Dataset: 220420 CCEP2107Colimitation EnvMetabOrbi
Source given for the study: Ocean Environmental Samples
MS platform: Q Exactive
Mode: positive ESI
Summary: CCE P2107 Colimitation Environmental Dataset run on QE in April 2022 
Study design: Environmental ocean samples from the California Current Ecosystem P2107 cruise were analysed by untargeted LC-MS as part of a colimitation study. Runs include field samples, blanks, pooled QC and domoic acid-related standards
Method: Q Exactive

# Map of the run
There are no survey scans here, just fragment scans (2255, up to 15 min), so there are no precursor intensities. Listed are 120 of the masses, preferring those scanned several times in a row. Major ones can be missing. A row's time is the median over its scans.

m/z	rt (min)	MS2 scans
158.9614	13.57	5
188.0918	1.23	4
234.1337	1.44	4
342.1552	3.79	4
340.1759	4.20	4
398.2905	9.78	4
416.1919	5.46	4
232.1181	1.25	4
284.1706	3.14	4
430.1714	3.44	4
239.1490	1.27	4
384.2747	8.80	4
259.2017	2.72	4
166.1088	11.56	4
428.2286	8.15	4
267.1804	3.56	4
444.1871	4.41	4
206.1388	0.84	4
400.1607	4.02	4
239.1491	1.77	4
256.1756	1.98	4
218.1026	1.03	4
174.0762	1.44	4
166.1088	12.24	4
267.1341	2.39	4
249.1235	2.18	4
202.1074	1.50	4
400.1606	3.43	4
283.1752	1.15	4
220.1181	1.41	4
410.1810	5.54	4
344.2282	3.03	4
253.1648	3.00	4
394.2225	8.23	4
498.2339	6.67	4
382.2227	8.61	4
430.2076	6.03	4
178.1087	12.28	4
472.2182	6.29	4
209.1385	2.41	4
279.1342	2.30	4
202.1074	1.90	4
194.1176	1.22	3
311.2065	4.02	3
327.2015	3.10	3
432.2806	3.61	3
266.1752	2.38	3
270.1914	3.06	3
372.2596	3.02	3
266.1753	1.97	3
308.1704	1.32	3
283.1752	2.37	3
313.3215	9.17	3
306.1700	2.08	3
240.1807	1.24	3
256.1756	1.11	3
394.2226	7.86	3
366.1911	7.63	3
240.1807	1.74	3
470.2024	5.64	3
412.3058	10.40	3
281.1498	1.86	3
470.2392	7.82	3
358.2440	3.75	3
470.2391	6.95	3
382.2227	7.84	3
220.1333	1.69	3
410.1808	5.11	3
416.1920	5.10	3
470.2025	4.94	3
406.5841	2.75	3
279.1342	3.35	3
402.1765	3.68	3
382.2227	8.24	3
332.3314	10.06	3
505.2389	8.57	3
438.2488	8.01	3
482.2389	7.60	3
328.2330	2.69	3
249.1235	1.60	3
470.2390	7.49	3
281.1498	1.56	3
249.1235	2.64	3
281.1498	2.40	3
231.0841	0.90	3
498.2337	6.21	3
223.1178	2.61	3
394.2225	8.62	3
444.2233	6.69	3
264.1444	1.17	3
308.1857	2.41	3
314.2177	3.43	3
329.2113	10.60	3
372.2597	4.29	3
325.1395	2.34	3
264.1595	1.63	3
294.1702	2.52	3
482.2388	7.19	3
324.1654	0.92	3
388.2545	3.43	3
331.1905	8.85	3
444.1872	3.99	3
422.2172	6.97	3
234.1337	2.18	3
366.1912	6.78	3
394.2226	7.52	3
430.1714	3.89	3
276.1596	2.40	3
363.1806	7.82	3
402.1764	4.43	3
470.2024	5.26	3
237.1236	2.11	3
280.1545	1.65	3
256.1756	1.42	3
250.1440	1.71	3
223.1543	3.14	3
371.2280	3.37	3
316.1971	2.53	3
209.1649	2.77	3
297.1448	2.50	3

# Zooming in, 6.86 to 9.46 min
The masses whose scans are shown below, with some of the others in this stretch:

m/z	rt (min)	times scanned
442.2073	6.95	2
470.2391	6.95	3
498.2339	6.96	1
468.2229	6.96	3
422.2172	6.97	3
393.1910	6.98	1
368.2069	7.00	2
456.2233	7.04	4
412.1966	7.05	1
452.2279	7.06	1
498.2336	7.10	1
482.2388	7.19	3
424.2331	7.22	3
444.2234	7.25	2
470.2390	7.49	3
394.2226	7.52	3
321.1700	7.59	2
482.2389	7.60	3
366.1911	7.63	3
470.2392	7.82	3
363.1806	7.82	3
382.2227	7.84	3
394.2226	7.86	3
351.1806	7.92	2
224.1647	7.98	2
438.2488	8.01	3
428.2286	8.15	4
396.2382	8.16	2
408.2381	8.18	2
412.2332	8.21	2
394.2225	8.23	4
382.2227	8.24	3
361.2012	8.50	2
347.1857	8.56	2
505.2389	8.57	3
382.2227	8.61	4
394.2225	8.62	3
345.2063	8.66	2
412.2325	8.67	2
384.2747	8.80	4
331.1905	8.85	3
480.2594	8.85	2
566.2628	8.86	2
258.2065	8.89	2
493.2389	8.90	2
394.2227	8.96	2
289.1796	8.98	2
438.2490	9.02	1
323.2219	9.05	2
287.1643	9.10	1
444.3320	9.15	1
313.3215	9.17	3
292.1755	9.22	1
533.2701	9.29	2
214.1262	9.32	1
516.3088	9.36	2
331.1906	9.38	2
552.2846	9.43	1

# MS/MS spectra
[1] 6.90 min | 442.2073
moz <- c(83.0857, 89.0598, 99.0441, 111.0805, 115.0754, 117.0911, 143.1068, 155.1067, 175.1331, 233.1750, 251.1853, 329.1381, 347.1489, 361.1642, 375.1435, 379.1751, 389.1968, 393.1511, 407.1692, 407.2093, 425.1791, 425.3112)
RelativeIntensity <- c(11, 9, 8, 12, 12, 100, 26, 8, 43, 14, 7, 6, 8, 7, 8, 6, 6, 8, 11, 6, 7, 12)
Ion C21H32NO9+, likely [M+NH4]+ of C21H28O9; structure open. A better scan would help confirm this. (p = 0.91).
Peak assignments:
- 83.0857 C6H11+
- 89.0598 C4H9O2+
- 99.0441 C5H7O2+
- 111.0805 C7H11O+
- 115.0754 C6H11O2+
- 117.0911 C6H13O2+
- 143.1068 C8H15O2+
- 155.1067 C9H15O2+
- 175.1331 C9H19O3+
- 233.1750 C12H25O4+
- 251.1853 C12H27O5+
- 329.1381 C19H21O5+
- 347.1489 C19H23O6+
- 361.1642 C20H25O6+
- 375.1435 C20H23O7+
- 379.1751 C20H27O7+ loss of CH5NO2

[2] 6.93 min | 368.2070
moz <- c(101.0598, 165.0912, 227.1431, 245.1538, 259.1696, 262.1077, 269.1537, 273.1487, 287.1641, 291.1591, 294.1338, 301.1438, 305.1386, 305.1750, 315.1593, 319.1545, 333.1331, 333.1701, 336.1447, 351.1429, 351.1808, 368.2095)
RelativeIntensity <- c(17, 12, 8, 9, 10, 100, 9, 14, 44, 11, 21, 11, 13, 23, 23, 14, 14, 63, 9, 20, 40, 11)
The ion is C19H30NO6+. (p = 1.00).
Peak assignments:
- 101.0598 C5H9O2+
- 165.0912 C10H13O2+
- 227.1431 C16H19O+
- 245.1538 C16H21O2+
- 259.1696 C17H23O2+
- 269.1537 C18H21O2+
- 273.1487 C17H21O3+
- 287.1641 C18H23O3+
- 291.1591 C17H23O4+ loss of C2H7NO2
- 294.1338 C15H20NO5+ loss of C4H10O
- 301.1438 C18H21O4+
- 305.1386 C17H21O5+
- 305.1750 C18H25O4+ loss of CH5NO2
- 315.1593 C19H23O4+ loss of 2 H2O + NH3
- 319.1545 C18H23O5+
- 333.1701 C19H25O5+ loss of H2O + NH3
- 351.1808 C19H27O6+ loss of NH3
- 368.2095 precursor

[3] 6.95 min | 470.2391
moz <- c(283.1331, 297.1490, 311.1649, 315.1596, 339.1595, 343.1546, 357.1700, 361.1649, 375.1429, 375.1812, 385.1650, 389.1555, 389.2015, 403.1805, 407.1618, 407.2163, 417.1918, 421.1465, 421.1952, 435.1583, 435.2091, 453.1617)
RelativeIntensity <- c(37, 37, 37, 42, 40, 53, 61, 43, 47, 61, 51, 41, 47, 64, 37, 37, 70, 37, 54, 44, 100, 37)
The ion is C23H36NO9+.

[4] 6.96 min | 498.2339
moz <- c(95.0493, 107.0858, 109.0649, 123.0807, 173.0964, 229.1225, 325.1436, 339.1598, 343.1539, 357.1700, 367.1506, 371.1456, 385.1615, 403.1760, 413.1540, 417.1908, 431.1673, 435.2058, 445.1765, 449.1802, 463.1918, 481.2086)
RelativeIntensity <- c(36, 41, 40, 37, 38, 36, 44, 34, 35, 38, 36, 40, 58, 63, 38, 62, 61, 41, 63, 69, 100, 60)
The ion is C24H36NO10+. (p = 1.00).
Peak assignments:
- 95.0493 C6H7O+
- 107.0858 C8H11+
- 109.0649 C7H9O+
- 123.0807 C8H11O+
- 173.0964 C12H13O+
- 229.1225 C15H17O2+
- 339.1598 C21H23O4+
- 357.1700 C21H25O5+
- 403.1760 C22H27O7+
- 417.1908 C23H29O7+
- 449.1802 C23H29O9+
- 481.2086 C24H33O10+ loss of NH3

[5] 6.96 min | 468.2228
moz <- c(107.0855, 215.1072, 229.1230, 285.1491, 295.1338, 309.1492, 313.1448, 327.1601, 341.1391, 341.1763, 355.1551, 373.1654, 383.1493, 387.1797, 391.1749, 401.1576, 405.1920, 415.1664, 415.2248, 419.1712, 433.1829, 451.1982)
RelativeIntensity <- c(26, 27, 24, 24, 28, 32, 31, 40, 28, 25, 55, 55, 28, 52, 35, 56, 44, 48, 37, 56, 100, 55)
Ion C23H34NO9+, likely [M+NH4]+ of C23H30O9; structure open. (p = 0.98).
Peak assignments:
- 107.0855 C8H11+
- 215.1072 C14H15O2+
- 229.1230 C15H17O2+
- 285.1491 C18H21O3+
- 309.1492 C20H21O3+
- 327.1601 C20H23O4+
- 341.1391 C20H21O5+
- 355.1551 C21H23O5+
- 373.1654 C21H25O6+
- 383.1493 C22H23O6+
- 387.1797 C22H27O6+
- 391.1749 C21H27O7+ loss of C2H7NO2
- 405.1920 C22H29O7+ loss of CH5NO2
- 419.1712 C22H27O8+

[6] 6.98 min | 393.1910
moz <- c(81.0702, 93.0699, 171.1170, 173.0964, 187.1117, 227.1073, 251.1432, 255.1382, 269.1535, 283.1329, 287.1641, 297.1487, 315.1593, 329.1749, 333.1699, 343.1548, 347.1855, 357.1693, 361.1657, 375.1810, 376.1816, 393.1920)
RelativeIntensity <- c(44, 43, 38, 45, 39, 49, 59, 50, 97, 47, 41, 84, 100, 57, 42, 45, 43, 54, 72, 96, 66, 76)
The ion is C21H29O7+. (p = 1.00).
Peak assignments:
- 81.0702 C6H9+
- 93.0699 C7H9+
- 171.1170 C13H15+
- 173.0964 C12H13O+
- 187.1117 C13H15O+
- 227.1073 C15H15O2+
- 251.1432 C18H19O+
- 255.1382 C17H19O2+
- 269.1535 C18H21O2+
- 283.1329 C18H19O3+
- 287.1641 C18H23O3+
- 297.1487 C19H21O3+
- 315.1593 C19H23O4+ loss of C2H6O3
- 329.1749 C20H25O4+ loss of CH2O2 + H2O
- 333.1699 C19H25O5+ loss of C2H4O2
- 343.1548 C20H23O5+
- 347.1855 C20H27O5+ loss of CH2O2
- 357.1693 C21H25O5+ loss of 2 H2O
- 361.1657 C20H25O6+ loss of CH4O
- 375.1810 C21H27O6+ loss of H2O
- 393.1920 precursor

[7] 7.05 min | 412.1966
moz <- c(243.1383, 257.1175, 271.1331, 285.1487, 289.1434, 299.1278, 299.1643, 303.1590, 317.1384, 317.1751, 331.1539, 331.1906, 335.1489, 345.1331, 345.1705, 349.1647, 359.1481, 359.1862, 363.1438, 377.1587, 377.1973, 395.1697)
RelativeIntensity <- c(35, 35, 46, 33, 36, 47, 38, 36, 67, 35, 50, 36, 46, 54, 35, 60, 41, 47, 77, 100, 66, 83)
Precursor loses NH3 to 395.1697, H2O + NH3 to 377.1587.

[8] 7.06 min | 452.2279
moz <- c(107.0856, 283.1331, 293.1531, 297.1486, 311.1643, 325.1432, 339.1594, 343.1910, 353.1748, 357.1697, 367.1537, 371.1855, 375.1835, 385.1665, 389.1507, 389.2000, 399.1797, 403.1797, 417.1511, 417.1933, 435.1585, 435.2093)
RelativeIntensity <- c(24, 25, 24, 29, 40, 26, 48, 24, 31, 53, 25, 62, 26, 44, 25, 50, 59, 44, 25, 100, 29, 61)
Ion C23H34NO8+, likely [M+NH4]+ of C23H30O8; structure open. (p = 0.95).
Peak assignments:
- 107.0856 C8H11+
- 293.1531 C20H21O2+
- 311.1643 C20H23O3+
- 325.1432 C20H21O4+
- 339.1594 C21H23O4+
- 343.1910 C21H27O4+
- 353.1748 C22H25O4+
- 357.1697 C21H25O5+
- 367.1537 C22H23O5+
- 371.1855 C22H27O5+
- 399.1797 C23H27O6+ loss of 2 H2O + NH3

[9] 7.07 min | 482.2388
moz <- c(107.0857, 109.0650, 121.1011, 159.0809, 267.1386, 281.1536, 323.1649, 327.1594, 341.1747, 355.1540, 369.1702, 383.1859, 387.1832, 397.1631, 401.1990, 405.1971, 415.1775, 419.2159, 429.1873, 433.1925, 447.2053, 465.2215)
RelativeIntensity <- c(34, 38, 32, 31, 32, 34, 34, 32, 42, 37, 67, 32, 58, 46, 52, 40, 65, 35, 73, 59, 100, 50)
The ion is C24H36NO9+.

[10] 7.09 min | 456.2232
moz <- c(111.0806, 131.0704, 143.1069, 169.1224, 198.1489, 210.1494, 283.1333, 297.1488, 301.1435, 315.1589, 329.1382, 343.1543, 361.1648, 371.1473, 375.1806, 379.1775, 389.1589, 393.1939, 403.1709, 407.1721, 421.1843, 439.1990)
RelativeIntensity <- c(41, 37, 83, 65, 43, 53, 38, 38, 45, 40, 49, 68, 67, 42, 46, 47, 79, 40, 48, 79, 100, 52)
The ion is C22H34NO9+. (p = 1.00).
Peak assignments:
- 111.0806 C7H11O+
- 131.0704 C6H11O3+
- 143.1069 C8H15O2+
- 169.1224 C10H17O2+
- 198.1489 C11H20NO2+
- 210.1494 C12H20NO2+
- 297.1488 C19H21O3+
- 315.1589 C19H23O4+
- 329.1382 C19H21O5+
- 343.1543 C20H23O5+
- 361.1648 C20H25O6+
- 375.1806 C21H27O6+
- 389.1589 C21H25O7+

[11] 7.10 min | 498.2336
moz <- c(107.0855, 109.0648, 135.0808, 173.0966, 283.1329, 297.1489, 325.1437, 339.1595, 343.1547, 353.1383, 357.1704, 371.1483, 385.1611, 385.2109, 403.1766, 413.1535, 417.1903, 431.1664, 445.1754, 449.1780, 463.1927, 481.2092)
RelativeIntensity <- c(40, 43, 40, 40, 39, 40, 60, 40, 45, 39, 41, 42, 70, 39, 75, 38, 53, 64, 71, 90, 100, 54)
The ion is C24H36NO10+. (p = 1.00).
Peak assignments:
- 107.0855 C8H11+
- 109.0648 C7H9O+
- 135.0808 C9H11O+
- 173.0966 C12H13O+
- 339.1595 C21H23O4+
- 353.1383 C21H21O5+
- 357.1704 C21H25O5+
- 371.1483 C21H23O6+
- 385.2109 C19H31NO7+•
- 403.1766 C22H27O7+
- 417.1903 C23H29O7+

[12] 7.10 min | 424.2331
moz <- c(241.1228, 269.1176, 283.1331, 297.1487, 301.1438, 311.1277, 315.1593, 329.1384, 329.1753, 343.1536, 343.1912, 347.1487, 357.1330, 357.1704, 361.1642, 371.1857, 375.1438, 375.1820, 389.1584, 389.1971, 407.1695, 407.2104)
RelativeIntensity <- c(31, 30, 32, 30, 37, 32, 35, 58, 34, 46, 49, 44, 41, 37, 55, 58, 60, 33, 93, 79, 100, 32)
Ion C22H34NO7+, likely [M+NH4]+ of C22H30O7; structure open. (p = 0.96).
Peak assignments:
- 297.1487 C19H21O3+
- 311.1277 C19H19O4+
- 315.1593 C19H23O4+
- 329.1384 C19H21O5+
- 329.1753 C20H25O4+
- 343.1536 C20H23O5+
- 343.1912 C21H27O4+
- 347.1487 C19H23O6+
- 357.1704 C21H25O5+
- 361.1642 C20H25O6+
- 371.1857 C22H27O5+ loss of 2 H2O + NH3
- 389.1971 C22H29O6+ loss of H2O + NH3

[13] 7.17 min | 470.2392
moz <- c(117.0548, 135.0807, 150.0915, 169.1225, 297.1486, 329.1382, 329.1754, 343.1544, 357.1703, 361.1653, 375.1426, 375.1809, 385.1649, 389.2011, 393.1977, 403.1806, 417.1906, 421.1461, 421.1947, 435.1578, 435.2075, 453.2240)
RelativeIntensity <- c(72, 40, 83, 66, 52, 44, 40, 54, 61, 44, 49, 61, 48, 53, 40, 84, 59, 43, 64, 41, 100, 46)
The ion is C23H36NO9+. (p = 0.99).
Peak assignments:
- 117.0548 C5H9O3+
- 135.0807 C9H11O+
- 150.0915 C9H12NO+
- 169.1225 C10H17O2+
- 329.1754 C20H25O4+
- 343.1544 C20H23O5+
- 357.1703 C21H25O5+
- 361.1653 C20H25O6+
- 375.1809 C21H27O6+
- 385.1649 C22H25O6+
- 417.1906 C23H29O7+ loss of 2 H2O + NH3

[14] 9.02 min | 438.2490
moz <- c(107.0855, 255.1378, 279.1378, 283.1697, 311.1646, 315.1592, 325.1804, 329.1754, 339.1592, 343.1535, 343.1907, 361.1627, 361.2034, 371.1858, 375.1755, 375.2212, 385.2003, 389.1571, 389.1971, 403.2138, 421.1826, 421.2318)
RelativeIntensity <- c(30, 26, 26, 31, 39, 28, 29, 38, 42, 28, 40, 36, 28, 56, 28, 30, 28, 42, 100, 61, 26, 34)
Ion C23H36NO7+, likely [M+NH4]+ of C23H32O7; structure open. (p = 0.95).
Peak assignments:
- 107.0855 C8H11+
- 311.1646 C20H23O3+
- 325.1804 C21H25O3+
- 329.1754 C20H25O4+
- 339.1592 C21H23O4+
- 343.1535 C20H23O5+
- 343.1907 C21H27O4+
- 371.1858 C22H27O5+
- 385.2003 C23H29O5+ loss of 2 H2O + NH3
- 389.1971 C22H29O6+

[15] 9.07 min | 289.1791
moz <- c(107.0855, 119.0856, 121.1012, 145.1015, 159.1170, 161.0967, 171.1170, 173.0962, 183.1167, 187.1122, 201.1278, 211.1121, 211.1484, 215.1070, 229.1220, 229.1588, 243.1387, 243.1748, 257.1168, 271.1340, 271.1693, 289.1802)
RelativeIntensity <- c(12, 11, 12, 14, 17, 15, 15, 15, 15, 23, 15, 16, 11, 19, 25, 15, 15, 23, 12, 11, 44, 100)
The ion is C18H25O3+. (p = 1.00).
Peak assignments:
- 107.0855 C8H11+
- 119.0856 C9H11+
- 121.1012 C9H13+
- 145.1015 C11H13+
- 159.1170 C12H15+
- 161.0967 C11H13O+
- 171.1170 C13H15+
- 173.0962 C12H13O+
- 183.1167 C14H15+
- 187.1122 C13H15O+
- 201.1278 C14H17O+ loss of C4H8O2
- 211.1121 C15H15O+
- 211.1484 C16H19+ loss of C2H6O3
- 215.1070 C14H15O2+ loss of C4H10O
- 229.1220 C15H17O2+ loss of C3H8O
- 229.1588 C16H21O+ loss of C2H4O2
- 243.1387 C16H19O2+ loss of C2H6O
- 243.1748 C17H23O+ loss of CH2O2
- 271.1693 C18H23O2+ loss of H2O
- 289.1802 precursor

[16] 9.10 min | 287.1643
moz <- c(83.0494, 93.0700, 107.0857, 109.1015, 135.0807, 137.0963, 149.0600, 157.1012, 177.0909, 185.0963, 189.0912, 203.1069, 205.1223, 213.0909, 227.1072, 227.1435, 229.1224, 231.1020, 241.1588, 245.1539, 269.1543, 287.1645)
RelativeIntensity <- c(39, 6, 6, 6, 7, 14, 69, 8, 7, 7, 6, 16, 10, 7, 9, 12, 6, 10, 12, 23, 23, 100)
The ion is C18H23O3+. (p = 1.00).
Peak assignments:
- 83.0494 C5H7O+
- 93.0700 C7H9+
- 107.0857 C8H11+
- 109.1015 C8H13+
- 135.0807 C9H11O+
- 137.0963 C9H13O+
- 149.0600 C9H9O2+
- 157.1012 C12H13+
- 177.0909 C11H13O2+
- 185.0963 C13H13O+
- 189.0912 C12H13O2+ loss of C6H10O
- 203.1069 C13H15O2+ loss of C5H8O
- 205.1223 C13H17O2+ loss of C5H6O
- 213.0909 C14H13O2+ loss of C4H10O
- 227.1072 C15H15O2+ loss of C3H8O
- 227.1435 C16H19O+ loss of C2H4O2
- 229.1224 C15H17O2+ loss of C3H6O
- 231.1020 C14H15O3+ loss of C4H8
- 241.1588 C17H21O+ loss of CH2O2
- 245.1539 C16H21O2+ loss of C2H2O
- 269.1543 C18H21O2+ loss of H2O
- 287.1645 precursor

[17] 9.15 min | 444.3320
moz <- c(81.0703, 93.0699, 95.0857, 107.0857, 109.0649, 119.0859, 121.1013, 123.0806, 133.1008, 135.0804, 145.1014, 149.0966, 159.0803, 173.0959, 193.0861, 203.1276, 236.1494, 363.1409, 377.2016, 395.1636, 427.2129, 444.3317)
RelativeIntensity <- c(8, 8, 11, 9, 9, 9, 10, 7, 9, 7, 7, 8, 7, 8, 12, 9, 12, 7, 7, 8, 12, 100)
Level 3: LDGTS 14:1 | C24H45NO6 | [M+H]+.
Peak assignments:
- 81.0703 C6H9+
- 93.0699 C7H9+
- 95.0857 C7H11+
- 107.0857 C8H11+
- 109.0649 C7H9O+
- 119.0859 C9H11+
- 121.1013 C9H13+
- 123.0806 C8H11O+
- 133.1008 C10H13+
- 135.0804 C9H11O+
- 145.1014 C11H13+
- 149.0966 C10H13O+
- 159.0803 C11H11O+
- 173.0959 C12H13O+
- 193.0861 C11H13O3+
- 203.1276 C10H19O4+
- 236.1494 C10H22NO5+
- 444.3317 precursor

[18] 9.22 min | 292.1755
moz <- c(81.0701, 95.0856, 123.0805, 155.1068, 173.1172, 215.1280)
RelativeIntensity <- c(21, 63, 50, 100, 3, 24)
The ion is C13H26NO6+. (p = 1.00).
Peak assignments:
- 81.0701 C6H9+
- 95.0856 C7H11+
- 123.0805 C8H11O+
- 155.1068 C9H15O2+
- 215.1280 C11H19O4+ loss of C2H7NO2

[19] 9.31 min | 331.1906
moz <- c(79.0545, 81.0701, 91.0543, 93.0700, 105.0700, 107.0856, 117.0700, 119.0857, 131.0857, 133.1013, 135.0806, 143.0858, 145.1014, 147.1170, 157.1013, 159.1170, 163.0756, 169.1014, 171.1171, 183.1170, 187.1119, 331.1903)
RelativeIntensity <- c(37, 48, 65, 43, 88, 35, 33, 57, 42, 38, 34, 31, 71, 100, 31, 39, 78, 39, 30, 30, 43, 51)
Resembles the [M+H]+ spectrum of 9-hydroxy-1,4a-dimethyl-7-propan-2-yl-2,3,4,9,10,10a-hexahydrophenanthrene-1-carboxylic acid (CC(C)c1ccc2c(c1)C(O)CC1C(C)(C(=O)O)CCCC21C, m/z 317.2111); the precursor differs by +O -H2. Ion C20H27O4+, neutral C20H26O4. The scaffold is a hypothesis.
Peak assignments:
- 79.0545 C6H7+
- 81.0701 C6H9+
- 91.0543 C7H7+
- 93.0700 C7H9+
- 105.0700 C8H9+
- 107.0856 C8H11+
- 117.0700 C9H9+
- 119.0857 C9H11+
- 131.0857 C10H11+
- 133.1013 C10H13+
- 135.0806 C9H11O+
- 143.0858 C11H11+
- 145.1014 C11H13+
- 147.1170 C11H15+
- 157.1013 C12H13+
- 159.1170 C12H15+
- 163.0756 C10H11O2+
- 169.1014 C13H13+
- 171.1171 C13H15+
- 183.1170 C14H15+
- 187.1119 C13H15O+
- 331.1903 precursor

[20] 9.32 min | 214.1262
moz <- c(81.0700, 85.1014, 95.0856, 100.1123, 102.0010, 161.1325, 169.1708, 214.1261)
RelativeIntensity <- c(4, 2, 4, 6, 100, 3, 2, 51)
The ion is C11H20NOS+. (p = 1.00).
Peak assignments:
- 95.0856 C7H11+
- 100.1123 C6H14N+
- 102.0010 C3H4NOS+
- 214.1261 precursor

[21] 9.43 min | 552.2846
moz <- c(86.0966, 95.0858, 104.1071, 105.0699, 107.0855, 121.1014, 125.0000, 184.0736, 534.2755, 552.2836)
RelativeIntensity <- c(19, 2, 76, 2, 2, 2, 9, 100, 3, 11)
Formula C26H47ClNO7P ([M+H]+), rings plus double bonds: 4. No structure assigned.
Peak assignments:
- 86.0966 C5H12N+
- 104.1071 C5H14NO+
- 552.2836 precursor

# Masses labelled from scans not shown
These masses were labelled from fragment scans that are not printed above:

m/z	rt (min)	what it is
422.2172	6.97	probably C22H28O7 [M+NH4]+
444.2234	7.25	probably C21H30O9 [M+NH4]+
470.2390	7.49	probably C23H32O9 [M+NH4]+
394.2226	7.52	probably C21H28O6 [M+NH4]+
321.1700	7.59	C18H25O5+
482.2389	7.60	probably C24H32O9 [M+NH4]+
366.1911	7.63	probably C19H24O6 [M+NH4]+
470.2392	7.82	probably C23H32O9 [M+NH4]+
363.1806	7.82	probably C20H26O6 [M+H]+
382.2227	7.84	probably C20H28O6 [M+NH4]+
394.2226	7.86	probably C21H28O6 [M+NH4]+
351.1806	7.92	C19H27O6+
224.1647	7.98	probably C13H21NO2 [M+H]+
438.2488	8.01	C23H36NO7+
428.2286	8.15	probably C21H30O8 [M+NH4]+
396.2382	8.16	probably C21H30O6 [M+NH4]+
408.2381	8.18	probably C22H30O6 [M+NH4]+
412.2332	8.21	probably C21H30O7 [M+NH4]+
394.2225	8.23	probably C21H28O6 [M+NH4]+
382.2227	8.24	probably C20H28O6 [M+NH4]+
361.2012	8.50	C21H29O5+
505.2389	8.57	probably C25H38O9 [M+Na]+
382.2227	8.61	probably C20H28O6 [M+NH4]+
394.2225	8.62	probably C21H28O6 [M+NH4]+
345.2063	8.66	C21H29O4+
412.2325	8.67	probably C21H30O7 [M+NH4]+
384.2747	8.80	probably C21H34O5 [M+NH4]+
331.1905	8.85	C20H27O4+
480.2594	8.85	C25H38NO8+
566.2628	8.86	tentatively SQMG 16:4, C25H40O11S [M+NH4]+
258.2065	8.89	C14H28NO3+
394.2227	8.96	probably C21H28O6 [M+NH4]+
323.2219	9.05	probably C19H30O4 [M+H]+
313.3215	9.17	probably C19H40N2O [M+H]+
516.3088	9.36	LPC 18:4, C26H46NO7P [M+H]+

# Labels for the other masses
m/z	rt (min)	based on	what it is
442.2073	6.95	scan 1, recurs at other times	probably C21H28O9 [M+NH4]+ (perhaps background, or a peak's tail)
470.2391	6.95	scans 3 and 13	probably C23H36NO9+
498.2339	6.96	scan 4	C24H36NO10+
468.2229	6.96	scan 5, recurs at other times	probably C23H30O9 [M+NH4]+ (perhaps background, or a peak's tail)
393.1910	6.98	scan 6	C21H29O7+
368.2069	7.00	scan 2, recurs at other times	C19H30NO6+ (perhaps background, or a peak's tail)
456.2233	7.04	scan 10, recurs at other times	C22H34NO9+ (perhaps background, or a peak's tail)
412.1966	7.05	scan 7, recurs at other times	unassigned (perhaps background, or a peak's tail)
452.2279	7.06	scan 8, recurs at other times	probably C23H30O8 [M+NH4]+ (perhaps background, or a peak's tail)
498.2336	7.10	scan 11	C24H36NO10+
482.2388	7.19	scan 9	probably C24H36NO9+
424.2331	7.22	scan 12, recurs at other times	probably C22H30O7 [M+NH4]+ (perhaps background, or a peak's tail)
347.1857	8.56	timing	probably [M+H-H2O]+ of the molecule that gives 382.2227 (C20H28O6)
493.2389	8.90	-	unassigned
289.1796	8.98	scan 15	C18H25O3+
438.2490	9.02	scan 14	probably C23H32O7 [M+NH4]+
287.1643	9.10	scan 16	C18H23O3+
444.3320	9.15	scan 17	LDGTS 14:1, C24H45NO6 [M+H]+
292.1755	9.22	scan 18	C13H26NO6+
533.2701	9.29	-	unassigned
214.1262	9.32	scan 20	C11H20NOS+
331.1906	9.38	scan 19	probably C20H26O4 [M+H]+
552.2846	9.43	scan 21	probably C26H47ClNO7P [M+H]+

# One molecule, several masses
- At 8.61 min, 2 masses probably come from one molecule, C20H28O6: 382.2227 [M+NH4]+ and 347.1857 [M+H-H2O]+.